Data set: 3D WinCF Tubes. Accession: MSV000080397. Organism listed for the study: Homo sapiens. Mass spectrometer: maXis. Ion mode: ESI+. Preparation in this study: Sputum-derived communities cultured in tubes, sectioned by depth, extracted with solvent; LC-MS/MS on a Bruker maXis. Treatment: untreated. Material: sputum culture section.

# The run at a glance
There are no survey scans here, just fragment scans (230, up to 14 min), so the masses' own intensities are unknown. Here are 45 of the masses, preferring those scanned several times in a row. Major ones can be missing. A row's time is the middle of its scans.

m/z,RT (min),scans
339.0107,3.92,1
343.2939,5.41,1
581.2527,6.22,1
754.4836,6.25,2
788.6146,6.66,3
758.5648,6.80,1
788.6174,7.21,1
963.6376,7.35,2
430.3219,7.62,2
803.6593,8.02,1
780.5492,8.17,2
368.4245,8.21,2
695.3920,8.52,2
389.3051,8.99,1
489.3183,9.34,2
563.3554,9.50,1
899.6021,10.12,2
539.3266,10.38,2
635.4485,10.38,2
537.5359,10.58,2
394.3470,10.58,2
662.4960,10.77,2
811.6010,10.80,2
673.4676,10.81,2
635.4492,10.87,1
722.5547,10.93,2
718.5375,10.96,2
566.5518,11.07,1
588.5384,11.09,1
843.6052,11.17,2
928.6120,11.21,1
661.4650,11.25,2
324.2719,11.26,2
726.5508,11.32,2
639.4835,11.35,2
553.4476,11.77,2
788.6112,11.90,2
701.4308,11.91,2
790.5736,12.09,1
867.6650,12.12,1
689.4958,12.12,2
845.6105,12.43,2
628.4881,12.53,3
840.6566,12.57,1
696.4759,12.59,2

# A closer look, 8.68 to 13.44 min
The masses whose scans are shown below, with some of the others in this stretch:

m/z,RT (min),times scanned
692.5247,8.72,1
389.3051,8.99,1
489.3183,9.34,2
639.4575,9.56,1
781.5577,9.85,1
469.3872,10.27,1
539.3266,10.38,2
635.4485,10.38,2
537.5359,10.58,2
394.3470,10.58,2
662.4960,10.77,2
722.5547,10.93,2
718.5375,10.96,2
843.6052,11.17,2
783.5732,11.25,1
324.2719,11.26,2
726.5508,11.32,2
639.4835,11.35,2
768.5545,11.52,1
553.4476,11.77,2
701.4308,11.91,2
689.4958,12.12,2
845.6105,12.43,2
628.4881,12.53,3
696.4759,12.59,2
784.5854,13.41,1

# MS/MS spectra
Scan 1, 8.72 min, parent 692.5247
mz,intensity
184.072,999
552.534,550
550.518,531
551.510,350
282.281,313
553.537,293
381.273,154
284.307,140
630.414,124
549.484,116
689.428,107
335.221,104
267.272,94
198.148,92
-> Assigned ions: 552.534 C35H70NO3+, 550.518 C35H68NO3+, 549.484 C35H65O4+, 381.273 C19H42O5P+, 335.221 C20H31O4+, 198.148 C11H20NO2+. Tentative composition C37H75NO8P+. (p = 0.62) Likely class: Glycerophospholipids.

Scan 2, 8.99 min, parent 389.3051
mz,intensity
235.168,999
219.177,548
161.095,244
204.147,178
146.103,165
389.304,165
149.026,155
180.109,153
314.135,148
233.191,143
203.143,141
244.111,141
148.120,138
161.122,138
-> Assigned product ions: 235.168 C15H23O2+, 203.143 C14H19O+, 161.095 C11H13O+. Tentative composition C25H41O3+. Much of the strong signal is not assigned to this ion.

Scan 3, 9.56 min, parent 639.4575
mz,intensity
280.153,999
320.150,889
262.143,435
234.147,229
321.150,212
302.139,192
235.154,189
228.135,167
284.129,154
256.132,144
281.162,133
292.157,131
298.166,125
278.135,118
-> Ranked ion formulas (unconfirmed): C35H63N2O8+, score 0.11. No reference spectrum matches.

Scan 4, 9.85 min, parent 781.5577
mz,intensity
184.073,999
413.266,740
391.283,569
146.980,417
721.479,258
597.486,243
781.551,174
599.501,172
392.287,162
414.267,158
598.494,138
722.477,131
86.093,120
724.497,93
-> Tentative composition C44H79NO8P+. The selected precursor is its M+1 isotope peak. (p = 0.66)

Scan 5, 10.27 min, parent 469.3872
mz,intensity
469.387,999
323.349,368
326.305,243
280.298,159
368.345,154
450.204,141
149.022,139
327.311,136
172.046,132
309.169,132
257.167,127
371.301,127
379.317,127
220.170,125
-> No formula scored well. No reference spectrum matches.

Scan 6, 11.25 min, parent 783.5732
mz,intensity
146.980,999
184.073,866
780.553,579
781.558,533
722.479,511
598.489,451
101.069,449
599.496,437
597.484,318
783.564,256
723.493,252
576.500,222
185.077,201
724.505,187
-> Tentative composition C44H81NO8P+. The selected precursor is its M+1 isotope peak.

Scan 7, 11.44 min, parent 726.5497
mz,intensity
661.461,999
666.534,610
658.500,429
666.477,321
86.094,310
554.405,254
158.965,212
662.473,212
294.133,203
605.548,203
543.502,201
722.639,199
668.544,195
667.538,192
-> Fragments: 658.500 C40H68NO6+, 554.405 C31H56NO7+, 294.133 C15H20NO5+. Tentative composition C41H76NO9+.

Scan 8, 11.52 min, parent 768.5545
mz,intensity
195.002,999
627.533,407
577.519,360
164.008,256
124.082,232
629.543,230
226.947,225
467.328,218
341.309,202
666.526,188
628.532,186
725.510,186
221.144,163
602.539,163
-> Losses from the precursor: C2H8NO4P to 627.533. Fragments: 627.533 C41H71O4+, 577.519 C37H69O4+. Tentative composition C43H79NO8P+. (p = 0.75)

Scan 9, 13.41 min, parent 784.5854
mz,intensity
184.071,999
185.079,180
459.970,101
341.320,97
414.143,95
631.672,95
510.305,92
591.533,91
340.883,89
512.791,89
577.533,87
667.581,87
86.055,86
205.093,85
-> Fragments: 591.533 C38H71O4+, 341.320 C25H41+, 185.079 C9H13O4+. C44H83NO8P+; most likely C44H82NO8P as [M+H]+. No structure assigned. (p = 0.77) Likely class: Glycerophospholipids.

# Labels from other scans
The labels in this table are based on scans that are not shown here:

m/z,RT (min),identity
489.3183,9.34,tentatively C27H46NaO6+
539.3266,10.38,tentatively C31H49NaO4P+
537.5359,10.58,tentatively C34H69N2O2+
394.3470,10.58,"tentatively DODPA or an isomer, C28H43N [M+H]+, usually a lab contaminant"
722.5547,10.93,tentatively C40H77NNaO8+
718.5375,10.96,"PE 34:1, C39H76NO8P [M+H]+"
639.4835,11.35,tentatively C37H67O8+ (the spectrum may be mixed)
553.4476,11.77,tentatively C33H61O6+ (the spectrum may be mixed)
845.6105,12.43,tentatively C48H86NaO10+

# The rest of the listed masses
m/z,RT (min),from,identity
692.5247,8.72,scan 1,tentatively C37H75NO8P+
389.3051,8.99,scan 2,tentatively C25H41O3+ (the spectrum may be mixed)
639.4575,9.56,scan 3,unknown
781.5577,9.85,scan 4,perhaps an isotope peak of C44H79NO8P+
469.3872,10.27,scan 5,unknown
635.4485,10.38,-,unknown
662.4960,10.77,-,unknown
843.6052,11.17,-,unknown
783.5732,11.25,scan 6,perhaps an isotope peak of C44H81NO8P+
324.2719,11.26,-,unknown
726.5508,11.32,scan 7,tentatively C41H76NO9+
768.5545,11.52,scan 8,tentatively C43H79NO8P+
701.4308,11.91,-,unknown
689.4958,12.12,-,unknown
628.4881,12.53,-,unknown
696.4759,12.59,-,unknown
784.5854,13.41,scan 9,probably C44H82NO8P [M+H]+